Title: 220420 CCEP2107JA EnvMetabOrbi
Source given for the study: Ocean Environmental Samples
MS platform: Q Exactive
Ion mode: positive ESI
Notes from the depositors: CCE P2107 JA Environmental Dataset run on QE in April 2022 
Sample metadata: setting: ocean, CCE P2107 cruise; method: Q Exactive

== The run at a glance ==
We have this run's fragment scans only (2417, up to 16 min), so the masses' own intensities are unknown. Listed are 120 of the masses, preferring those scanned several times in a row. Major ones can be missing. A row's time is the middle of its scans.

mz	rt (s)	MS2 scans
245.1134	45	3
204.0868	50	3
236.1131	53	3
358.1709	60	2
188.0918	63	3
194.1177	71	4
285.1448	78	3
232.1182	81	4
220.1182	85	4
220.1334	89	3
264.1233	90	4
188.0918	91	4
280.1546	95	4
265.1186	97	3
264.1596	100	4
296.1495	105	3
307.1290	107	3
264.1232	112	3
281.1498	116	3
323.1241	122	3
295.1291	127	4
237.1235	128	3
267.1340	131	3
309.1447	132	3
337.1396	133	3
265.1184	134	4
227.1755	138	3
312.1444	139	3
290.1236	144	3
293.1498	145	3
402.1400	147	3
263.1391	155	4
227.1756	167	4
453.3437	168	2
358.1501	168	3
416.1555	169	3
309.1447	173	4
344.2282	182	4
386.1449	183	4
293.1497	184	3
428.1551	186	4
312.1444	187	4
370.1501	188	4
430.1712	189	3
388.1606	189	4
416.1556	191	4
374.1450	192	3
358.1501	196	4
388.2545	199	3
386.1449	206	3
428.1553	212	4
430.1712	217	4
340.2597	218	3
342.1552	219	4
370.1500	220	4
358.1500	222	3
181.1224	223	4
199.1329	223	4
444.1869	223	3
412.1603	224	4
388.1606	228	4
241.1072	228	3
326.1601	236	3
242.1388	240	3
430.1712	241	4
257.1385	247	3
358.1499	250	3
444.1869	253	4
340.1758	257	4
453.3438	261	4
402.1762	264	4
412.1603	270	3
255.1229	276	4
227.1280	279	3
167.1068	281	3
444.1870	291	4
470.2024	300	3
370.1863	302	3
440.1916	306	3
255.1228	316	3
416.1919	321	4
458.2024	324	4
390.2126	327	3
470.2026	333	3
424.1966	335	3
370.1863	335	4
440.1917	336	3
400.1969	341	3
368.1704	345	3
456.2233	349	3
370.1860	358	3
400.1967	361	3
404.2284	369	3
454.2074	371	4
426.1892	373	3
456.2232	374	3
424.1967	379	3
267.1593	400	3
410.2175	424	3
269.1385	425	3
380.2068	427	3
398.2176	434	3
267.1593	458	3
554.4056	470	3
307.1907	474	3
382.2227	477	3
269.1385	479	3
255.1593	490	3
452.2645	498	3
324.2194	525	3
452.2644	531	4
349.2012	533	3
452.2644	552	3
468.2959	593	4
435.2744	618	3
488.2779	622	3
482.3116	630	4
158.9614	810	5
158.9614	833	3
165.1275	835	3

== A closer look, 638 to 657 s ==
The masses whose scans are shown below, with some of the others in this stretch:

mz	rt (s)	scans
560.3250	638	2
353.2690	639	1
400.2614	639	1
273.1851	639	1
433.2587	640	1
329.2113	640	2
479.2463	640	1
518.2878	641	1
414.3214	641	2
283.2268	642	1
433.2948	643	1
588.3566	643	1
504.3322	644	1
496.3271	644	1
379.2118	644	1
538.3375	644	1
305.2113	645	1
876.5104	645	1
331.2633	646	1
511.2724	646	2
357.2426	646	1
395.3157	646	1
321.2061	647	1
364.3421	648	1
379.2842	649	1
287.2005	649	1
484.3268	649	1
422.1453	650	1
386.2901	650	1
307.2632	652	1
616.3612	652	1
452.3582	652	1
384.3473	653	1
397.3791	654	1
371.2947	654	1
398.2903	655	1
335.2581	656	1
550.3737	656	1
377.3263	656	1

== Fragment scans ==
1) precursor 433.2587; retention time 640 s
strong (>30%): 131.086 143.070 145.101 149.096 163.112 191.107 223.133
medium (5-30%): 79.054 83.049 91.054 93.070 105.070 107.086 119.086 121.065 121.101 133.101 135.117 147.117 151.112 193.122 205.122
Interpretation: Ion formula C25H37O6+; adduct and structure open.
Annotated peaks:
223.133 C13H19O3+
205.122 C13H17O2+
193.122 C12H17O2+
191.107 C12H15O2+
163.112 C11H15O+
151.112 C10H15O+
147.117 C11H15+
143.070 C7H11O3+
135.117 C10H15+
121.065 C8H9O+
119.086 C9H11+
107.086 C8H11+
105.070 C8H9+
93.070 C7H9+
91.054 C7H7+
83.049 C5H7O+
79.054 C6H7+

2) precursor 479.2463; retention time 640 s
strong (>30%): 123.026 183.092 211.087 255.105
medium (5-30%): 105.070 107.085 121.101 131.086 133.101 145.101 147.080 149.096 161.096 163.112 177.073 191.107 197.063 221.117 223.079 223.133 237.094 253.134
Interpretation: Low-mass fragments fit 163.112 C11H15O+, 107.085 C8H11+, 105.070 C8H9+.

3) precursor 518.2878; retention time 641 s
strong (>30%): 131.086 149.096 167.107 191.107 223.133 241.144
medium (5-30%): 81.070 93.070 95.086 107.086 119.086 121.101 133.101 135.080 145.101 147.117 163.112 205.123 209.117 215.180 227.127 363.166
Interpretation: Tentative formulas, best first: C25H45NO8P+, score 0.42. Low-mass fragments fit 167.107 C10H15O2+, 163.112 C11H15O+, 147.117 C11H15+, 135.080 C9H11O+, 119.086 C9H11+, 107.086 C8H11+, 95.086 C7H11+, 93.070 C7H9+, 81.070 C6H9+.

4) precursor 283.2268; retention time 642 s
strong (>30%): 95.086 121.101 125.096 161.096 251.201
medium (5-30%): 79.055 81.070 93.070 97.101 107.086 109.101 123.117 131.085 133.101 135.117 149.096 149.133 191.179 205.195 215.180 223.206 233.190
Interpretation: Tentatively the lipid FA 16:2;O methyl ester (C17H30O3, [M+H]+).
Annotated peaks:
251.201 C16H27O2+ (loss of CH4O)
233.190 C16H25O+
223.206 C15H27O+ (loss of C2H4O2)
215.180 C16H23+
205.195 C15H25+ (loss of C2H6O3)
191.179 C14H23+ (loss of C3H8O3)
149.133 C11H17+
135.117 C10H15+
125.096 C8H13O+
123.117 C9H15+
109.101 C8H13+
107.086 C8H11+
97.101 C7H13+
95.086 C7H11+
93.070 C7H9+
81.070 C6H9+
79.055 C6H7+

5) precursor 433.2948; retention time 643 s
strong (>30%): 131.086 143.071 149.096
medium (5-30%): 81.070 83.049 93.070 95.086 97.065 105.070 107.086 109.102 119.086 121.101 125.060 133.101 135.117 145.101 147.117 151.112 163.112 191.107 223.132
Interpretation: Ion formula C26H41O5+; adduct and structure open.
Annotated peaks:
191.107 C12H15O2+
163.112 C11H15O+
151.112 C10H15O+
147.117 C11H15+
143.071 C7H11O3+
135.117 C10H15+
125.060 C7H9O2+
119.086 C9H11+
109.102 C8H13+
107.086 C8H11+
105.070 C8H9+
97.065 C6H9O+
95.086 C7H11+
93.070 C7H9+
83.049 C5H7O+
81.070 C6H9+

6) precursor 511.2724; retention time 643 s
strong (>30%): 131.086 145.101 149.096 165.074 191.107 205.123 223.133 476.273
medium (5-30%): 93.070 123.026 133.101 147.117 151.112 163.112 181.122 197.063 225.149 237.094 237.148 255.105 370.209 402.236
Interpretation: Low-mass fragments fit 163.112 C11H15O+, 151.112 C10H15O+, 147.117 C11H15+, 93.070 C7H9+.

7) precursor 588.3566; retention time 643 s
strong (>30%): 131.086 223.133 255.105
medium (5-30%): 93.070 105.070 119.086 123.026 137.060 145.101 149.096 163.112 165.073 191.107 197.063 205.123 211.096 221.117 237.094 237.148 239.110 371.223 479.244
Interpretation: Tentative formulas, best first: C30H54NO8S+, score 0.14. Low-mass fragments fit 163.112 C11H15O+, 119.086 C9H11+, 105.070 C8H9+, 93.070 C7H9+.

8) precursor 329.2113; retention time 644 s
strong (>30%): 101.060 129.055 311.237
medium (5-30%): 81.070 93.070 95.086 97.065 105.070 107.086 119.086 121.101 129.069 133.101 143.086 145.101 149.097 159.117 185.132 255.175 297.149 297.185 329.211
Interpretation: Tentatively the lipid FA 20:7;O methyl ester (C21H28O3, [M+H]+).
Annotated peaks:
329.211 precursor
297.185 C20H25O2+ (loss of CH4O)
255.175 C18H23O+ (loss of C3H6O2)
185.132 C14H17+
159.117 C12H15+
143.086 C11H11+
129.069 C10H9+
129.055 C6H9O3+
119.086 C9H11+
107.086 C8H11+
105.070 C8H9+
101.060 C5H9O2+
97.065 C6H9O+
95.086 C7H11+
93.070 C7H9+
81.070 C6H9+

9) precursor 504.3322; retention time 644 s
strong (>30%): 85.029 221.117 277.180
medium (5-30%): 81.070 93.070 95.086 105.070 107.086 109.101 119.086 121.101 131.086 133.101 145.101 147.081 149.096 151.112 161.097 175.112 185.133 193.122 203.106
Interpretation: Ion formula C29H46NO6+; adduct and structure open.
Annotated peaks:
277.180 C17H25O3+
221.117 C13H17O3+
203.106 C13H15O2+
193.122 C12H17O2+
185.133 C14H17+
175.112 C12H15O+
161.097 C11H13O+
151.112 C10H15O+
147.081 C10H11O+
119.086 C9H11+
109.101 C8H13+
107.086 C8H11+
105.070 C8H9+
95.086 C7H11+
93.070 C7H9+
85.029 C4H5O2+
81.070 C6H9+

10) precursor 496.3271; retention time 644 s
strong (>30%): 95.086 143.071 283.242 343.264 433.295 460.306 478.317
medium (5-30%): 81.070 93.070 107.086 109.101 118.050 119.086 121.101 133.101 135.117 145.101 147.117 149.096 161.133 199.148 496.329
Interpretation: Ion formula C27H46NO7+; adduct and structure open.
Annotated peaks:
496.329 precursor
478.317 C27H44NO6+ (loss of H2O)
460.306 C27H42NO5+ (loss of 2 H2O)
433.295 C26H41O5+ (loss of CH5NO2)
343.264 C23H35O2+
283.242 C21H31+
199.148 C15H19+
161.133 C12H17+
147.117 C11H15+
143.071 C7H11O3+
135.117 C10H15+
119.086 C9H11+
118.050 C4H8NO3+
109.101 C8H13+
107.086 C8H11+
95.086 C7H11+
93.070 C7H9+
81.070 C6H9+

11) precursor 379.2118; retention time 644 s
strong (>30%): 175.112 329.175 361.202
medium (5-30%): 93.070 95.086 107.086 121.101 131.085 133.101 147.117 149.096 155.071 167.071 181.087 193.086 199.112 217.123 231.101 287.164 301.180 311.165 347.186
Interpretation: C21H31O6+; most likely C21H30O6 as [M+H]+. No structure assigned.
Annotated peaks:
361.202 C21H29O5+ (loss of H2O)
347.186 C20H27O5+ (loss of CH4O)
329.175 C20H25O4+
311.165 C20H23O3+
301.180 C19H25O3+ (loss of C2H6O3)
287.164 C18H23O3+ (loss of C3H8O3)
231.101 C14H15O3+
217.123 C14H17O2+
199.112 C14H15O+
193.086 C11H13O3+
181.087 C10H13O3+
175.112 C12H15O+
167.071 C9H11O3+
155.071 C8H11O3+
147.117 C11H15+
107.086 C8H11+
95.086 C7H11+
93.070 C7H9+

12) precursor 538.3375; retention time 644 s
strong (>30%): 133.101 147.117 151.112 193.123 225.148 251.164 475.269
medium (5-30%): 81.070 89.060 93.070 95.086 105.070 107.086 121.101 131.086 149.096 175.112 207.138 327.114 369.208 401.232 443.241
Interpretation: C29H48NO8+; most likely C29H44O8 as [M+NH4]+. No structure assigned.
Annotated peaks:
475.269 C27H39O7+
251.164 C15H23O3+
225.148 C13H21O3+
207.138 C13H19O2+
193.123 C12H17O2+
175.112 C12H15O+
151.112 C10H15O+
147.117 C11H15+
107.086 C8H11+
105.070 C8H9+
95.086 C7H11+
93.070 C7H9+
81.070 C6H9+

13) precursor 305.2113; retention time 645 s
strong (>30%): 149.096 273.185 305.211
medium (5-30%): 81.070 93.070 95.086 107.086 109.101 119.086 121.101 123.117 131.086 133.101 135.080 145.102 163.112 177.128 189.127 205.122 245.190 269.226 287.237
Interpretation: Ion formula C19H29O3+; adduct and structure open.
Annotated peaks:
305.211 precursor
273.185 C18H25O2+ (loss of CH4O)
245.190 C17H25O+ (loss of C2H4O2)
205.122 C13H17O2+
189.127 C13H17O+
177.128 C12H17O+
163.112 C11H15O+
135.080 C9H11O+
123.117 C9H15+
119.086 C9H11+
109.101 C8H13+
107.086 C8H11+
95.086 C7H11+
93.070 C7H9+
81.070 C6H9+

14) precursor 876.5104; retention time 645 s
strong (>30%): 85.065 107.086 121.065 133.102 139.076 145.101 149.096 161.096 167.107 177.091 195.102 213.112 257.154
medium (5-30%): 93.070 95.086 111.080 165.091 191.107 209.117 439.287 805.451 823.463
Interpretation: Ion formula C47H74NO14+; adduct and structure open.
Annotated peaks:
823.463 C47H67O12+ (loss of 2 H2O + NH3)
805.451 C47H65O11+
439.287 C31H37NO+•
257.154 C17H21O2+
213.112 C11H17O4+
209.117 C12H17O3+
195.102 C11H15O3+
191.107 C12H15O2+
177.091 C11H13O2+
167.107 C10H15O2+
165.091 C10H13O2+
161.096 C11H13O+
139.076 C8H11O2+
121.065 C8H9O+
111.080 C7H11O+
107.086 C8H11+
95.086 C7H11+
93.070 C7H9+
85.065 C5H9O+

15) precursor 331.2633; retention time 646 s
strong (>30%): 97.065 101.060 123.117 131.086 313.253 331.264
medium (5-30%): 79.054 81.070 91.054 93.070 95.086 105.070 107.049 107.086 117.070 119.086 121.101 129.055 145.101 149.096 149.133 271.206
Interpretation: Ion formula C22H35O2+; adduct and structure open.
Annotated peaks:
331.264 precursor
313.253 C22H33O+ (loss of H2O)
271.206 C19H27O+ (loss of C3H8O)
149.133 C11H17+
123.117 C9H15+
119.086 C9H11+
117.070 C9H9+
107.086 C8H11+
107.049 C7H7O+
105.070 C8H9+
101.060 C5H9O2+
97.065 C6H9O+
95.086 C7H11+
93.070 C7H9+
91.054 C7H7+
81.070 C6H9+
79.054 C6H7+

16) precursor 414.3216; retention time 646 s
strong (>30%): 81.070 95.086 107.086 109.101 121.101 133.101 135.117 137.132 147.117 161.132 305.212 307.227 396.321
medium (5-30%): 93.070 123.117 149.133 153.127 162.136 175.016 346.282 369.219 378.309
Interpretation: C23H44NO5+; most likely C23H40O5 as [M+NH4]+. No structure assigned.
Annotated peaks:
161.132 C12H17+
153.127 C10H17O+
149.133 C11H17+
147.117 C11H15+
137.132 C10H17+
135.117 C10H15+
123.117 C9H15+
109.101 C8H13+
107.086 C8H11+
95.086 C7H11+
93.070 C7H9+
81.070 C6H9+

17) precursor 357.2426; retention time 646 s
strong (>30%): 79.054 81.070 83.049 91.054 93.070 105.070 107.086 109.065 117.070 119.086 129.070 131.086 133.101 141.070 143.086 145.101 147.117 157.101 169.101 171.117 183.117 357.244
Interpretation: Ion formula C23H33O3+; adduct and structure open.
Annotated peaks:
357.244 precursor
183.117 C14H15+
171.117 C13H15+
169.101 C13H13+
157.101 C12H13+
147.117 C11H15+
143.086 C11H11+
141.070 C11H9+
129.070 C10H9+
119.086 C9H11+
117.070 C9H9+
109.065 C7H9O+
107.086 C8H11+
105.070 C8H9+
93.070 C7H9+
91.054 C7H7+
83.049 C5H7O+
81.070 C6H9+
79.054 C6H7+

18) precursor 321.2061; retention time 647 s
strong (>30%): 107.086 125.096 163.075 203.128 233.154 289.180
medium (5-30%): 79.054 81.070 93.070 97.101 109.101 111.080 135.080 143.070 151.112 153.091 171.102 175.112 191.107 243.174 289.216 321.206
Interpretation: C19H29O4+; most likely C19H28O4 as [M+H]+. No structure assigned.
Annotated peaks:
321.206 precursor
289.180 C18H25O3+ (loss of CH4O)
243.174 C17H23O+ (loss of C2H6O3)
233.154 C15H21O2+ (loss of C4H8O2)
203.128 C10H19O4+
191.107 C12H15O2+
175.112 C12H15O+
171.102 C9H15O3+
163.075 C10H11O2+
153.091 C9H13O2+
151.112 C10H15O+
143.070 C7H11O3+
135.080 C9H11O+
125.096 C8H13O+
111.080 C7H11O+
109.101 C8H13+
107.086 C8H11+
97.101 C7H13+
93.070 C7H9+
81.070 C6H9+
79.054 C6H7+

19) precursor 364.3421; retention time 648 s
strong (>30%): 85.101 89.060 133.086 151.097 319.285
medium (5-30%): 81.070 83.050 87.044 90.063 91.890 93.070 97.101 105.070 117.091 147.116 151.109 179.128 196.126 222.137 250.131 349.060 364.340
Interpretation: C20H46NO4+; most likely C20H42O4 as [M+NH4]+. No structure assigned.
Structure candidates for C20H42O4 [M+NH4]+, most likely first:
2-[2-(2-tetradecoxyethoxy)ethoxy]ethanol, CCCCCCCCCCCCCCOCCOCCOCCO: 0.45
something else: 0.55
Annotated peaks:
364.340 precursor
319.285 C18H39O4+ (loss of C2H7N)
179.128 C8H19O4+
151.097 C6H15O4+
147.116 C11H15+
117.091 C6H13O2+
105.070 C8H9+
97.101 C7H13+
93.070 C7H9+
87.044 C4H7O2+
85.101 C6H13+
83.050 C5H7O+
81.070 C6H9+

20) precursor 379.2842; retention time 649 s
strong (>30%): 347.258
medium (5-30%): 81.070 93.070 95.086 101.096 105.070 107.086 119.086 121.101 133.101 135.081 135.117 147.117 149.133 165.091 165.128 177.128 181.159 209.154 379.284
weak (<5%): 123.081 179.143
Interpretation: Ion formula C23H39O4+; adduct and structure open.
Annotated peaks:
379.284 precursor
347.258 C22H35O3+ (loss of CH4O)
209.154 C13H21O2+
181.159 C12H21O+
179.143 C12H19O+
177.128 C12H17O+
165.128 C11H17O+
165.091 C10H13O2+
149.133 C11H17+
147.117 C11H15+
135.117 C10H15+
135.081 C9H11O+
123.081 C8H11O+
119.086 C9H11+
107.086 C8H11+
105.070 C8H9+
101.096 C6H13O+
95.086 C7H11+
93.070 C7H9+
81.070 C6H9+

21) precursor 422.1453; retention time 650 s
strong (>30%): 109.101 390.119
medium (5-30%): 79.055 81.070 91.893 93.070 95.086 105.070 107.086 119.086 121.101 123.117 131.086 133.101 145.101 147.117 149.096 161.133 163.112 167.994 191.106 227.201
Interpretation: Best ion formula, uncertain: C21H28NO4S2+.
Annotated peaks:
390.119 C20H24NO3S2+ (loss of CH4O)
191.106 C12H15O2+
167.994 C7H6NS2+
163.112 C11H15O+
161.133 C12H17+
147.117 C11H15+
123.117 C9H15+
119.086 C9H11+
109.101 C8H13+
107.086 C8H11+
105.070 C8H9+
95.086 C7H11+
93.070 C7H9+
81.070 C6H9+
79.055 C6H7+

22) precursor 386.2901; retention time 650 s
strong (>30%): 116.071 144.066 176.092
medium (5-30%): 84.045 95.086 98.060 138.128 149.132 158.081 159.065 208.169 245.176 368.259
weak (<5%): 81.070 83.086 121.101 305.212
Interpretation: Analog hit: aminoadipic-acid-C14:0 | CCCCCCCCCCCCCC(=O)NC(CCCC(=O)O)C(=O)O | [M+H]+ | delta +14.0157 | +CH2. 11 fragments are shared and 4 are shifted. So [M+H]+ of C21H39NO5. Reads as one more CH2 (methylated form or homolog). The formula is firmer than the structure.
Annotated peaks:
176.092 C7H14NO4+
159.065 C7H11O4+
158.081 C7H12NO3+
144.066 C6H10NO3+
116.071 C5H10NO2+
98.060 C5H8NO+
95.086 C7H11+
84.045 C4H6NO+
83.086 C6H11+
81.070 C6H9+

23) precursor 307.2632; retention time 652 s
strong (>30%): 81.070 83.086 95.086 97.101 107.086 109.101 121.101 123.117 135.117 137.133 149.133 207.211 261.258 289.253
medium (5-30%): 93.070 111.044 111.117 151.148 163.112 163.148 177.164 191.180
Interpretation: Ion formula C20H35O2+; adduct and structure open.
Annotated peaks:
289.253 C20H33O+ (loss of H2O)
261.258 C19H33+ (loss of CH2O2)
207.211 C15H27+
191.180 C14H23+
177.164 C13H21+
163.148 C12H19+
163.112 C11H15O+
151.148 C11H19+
149.133 C11H17+
137.133 C10H17+
135.117 C10H15+
123.117 C9H15+
111.117 C8H15+
111.044 C6H7O2+
109.101 C8H13+
107.086 C8H11+
97.101 C7H13+
95.086 C7H11+
93.070 C7H9+
83.086 C6H11+
81.070 C6H9+

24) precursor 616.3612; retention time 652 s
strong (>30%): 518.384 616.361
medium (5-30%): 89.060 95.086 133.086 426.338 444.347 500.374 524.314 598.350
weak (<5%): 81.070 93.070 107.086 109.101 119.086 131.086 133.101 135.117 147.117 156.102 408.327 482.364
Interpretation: Tentative formulas, best first: C31H55NO9P+, score 0.87. If right, neutral C31H54NO9P, [M+H]+. If C31H55NO9P+: assigned ions: 598.350 C31H53NO8P+, 524.314 C28H47NO6P+, 518.384 C31H52NO5+, 444.347 C28H46NO3+, 426.338 C28H44NO2+, 408.327 C28H42NO+, 156.102 C8H14NO2+, 147.117 C11H15+, 135.117 C10H15+, 119.086 C9H11+, 109.101 C8H13+, 107.086 C8H11+, 95.086 C7H11+, 93.070 C7H9+, 81.070 C6H9+. Losses from the precursor: H2O to 598.350, H3PO4 to 518.384.

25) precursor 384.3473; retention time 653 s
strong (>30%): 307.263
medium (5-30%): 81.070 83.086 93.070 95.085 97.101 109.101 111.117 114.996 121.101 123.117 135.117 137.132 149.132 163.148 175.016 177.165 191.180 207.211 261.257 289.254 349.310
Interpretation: C23H46NO3+; most likely C23H42O3 as [M+NH4]+. No structure assigned.
Annotated peaks:
349.310 C23H41O2+ (loss of H2O + NH3)
307.263 C20H35O2+
289.254 C20H33O+
207.211 C15H27+
191.180 C14H23+
163.148 C12H19+
149.132 C11H17+
137.132 C10H17+
135.117 C10H15+
123.117 C9H15+
111.117 C8H15+
109.101 C8H13+
97.101 C7H13+
95.085 C7H11+
93.070 C7H9+
83.086 C6H11+
81.070 C6H9+

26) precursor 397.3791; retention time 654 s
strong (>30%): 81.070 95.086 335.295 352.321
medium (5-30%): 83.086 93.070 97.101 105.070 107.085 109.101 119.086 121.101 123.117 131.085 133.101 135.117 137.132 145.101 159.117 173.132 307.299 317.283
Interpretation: Tentative formulas, best first: C24H49N2O2+, score 0.44. Losses from the precursor: C2H7N to 352.321. Low-mass fragments fit 173.132 C13H17+, 159.117 C12H15+, 137.132 C10H17+, 135.117 C10H15+, 123.117 C9H15+, 119.086 C9H11+, 109.101 C8H13+, 107.085 C8H11+, 105.070 C8H9+, 97.101 C7H13+, 95.086 C7H11+, 93.070 C7H9+, 83.086 C6H11+, 81.070 C6H9+.

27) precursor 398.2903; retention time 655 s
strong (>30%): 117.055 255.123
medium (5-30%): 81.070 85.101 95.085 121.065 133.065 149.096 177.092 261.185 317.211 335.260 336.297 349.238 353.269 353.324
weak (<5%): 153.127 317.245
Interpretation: C22H40NO5+; most likely C22H36O5 as [M+NH4]+. No structure assigned.
Annotated peaks:
353.269 C21H37O4+ (loss of CH3NO)
349.238 C21H33O4+
317.211 C20H29O3+
255.123 C13H19O5+
177.092 C11H13O2+
153.127 C10H17O+
133.065 C9H9O+
121.065 C8H9O+
117.055 C5H9O3+
95.085 C7H11+
85.101 C6H13+
81.070 C6H9+

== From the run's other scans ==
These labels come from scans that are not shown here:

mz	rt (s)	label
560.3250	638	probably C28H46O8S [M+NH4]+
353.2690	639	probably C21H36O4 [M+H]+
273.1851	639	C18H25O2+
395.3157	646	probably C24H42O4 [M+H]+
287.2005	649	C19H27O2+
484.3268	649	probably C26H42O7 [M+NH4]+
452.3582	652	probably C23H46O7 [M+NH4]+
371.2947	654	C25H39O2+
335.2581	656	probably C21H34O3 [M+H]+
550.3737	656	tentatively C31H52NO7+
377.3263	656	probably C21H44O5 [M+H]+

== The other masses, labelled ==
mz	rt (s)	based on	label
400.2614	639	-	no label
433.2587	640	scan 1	C25H37O6+
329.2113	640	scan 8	tentatively FA 20:7;O methyl ester, C21H28O3 [M+H]+
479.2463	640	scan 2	no label
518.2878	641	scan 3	no label
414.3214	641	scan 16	probably C23H40O5 [M+NH4]+, in a PEG-type series, so probably a contaminant
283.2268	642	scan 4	tentatively FA 16:2;O methyl ester, C17H30O3 [M+H]+
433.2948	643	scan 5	C26H41O5+
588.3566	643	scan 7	no label
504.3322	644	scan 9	C29H46NO6+
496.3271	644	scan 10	C27H46NO7+
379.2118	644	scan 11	probably C21H30O6 [M+H]+
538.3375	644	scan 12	probably C29H44O8 [M+NH4]+
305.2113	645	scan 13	C19H29O3+
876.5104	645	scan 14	C47H74NO14+
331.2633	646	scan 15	C22H35O2+
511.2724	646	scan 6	no label
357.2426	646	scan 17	C23H33O3+
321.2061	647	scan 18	probably C19H28O4 [M+H]+
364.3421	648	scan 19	probably C20H42O4 [M+NH4]+
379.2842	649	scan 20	C23H39O4+
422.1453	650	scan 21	tentatively C21H28NO4S2+
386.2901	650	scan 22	probably C21H39NO5 [M+H]+
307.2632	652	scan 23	C20H35O2+
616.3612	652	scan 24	no label
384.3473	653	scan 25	probably C23H42O3 [M+NH4]+
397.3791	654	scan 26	no label
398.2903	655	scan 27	probably C22H36O5 [M+NH4]+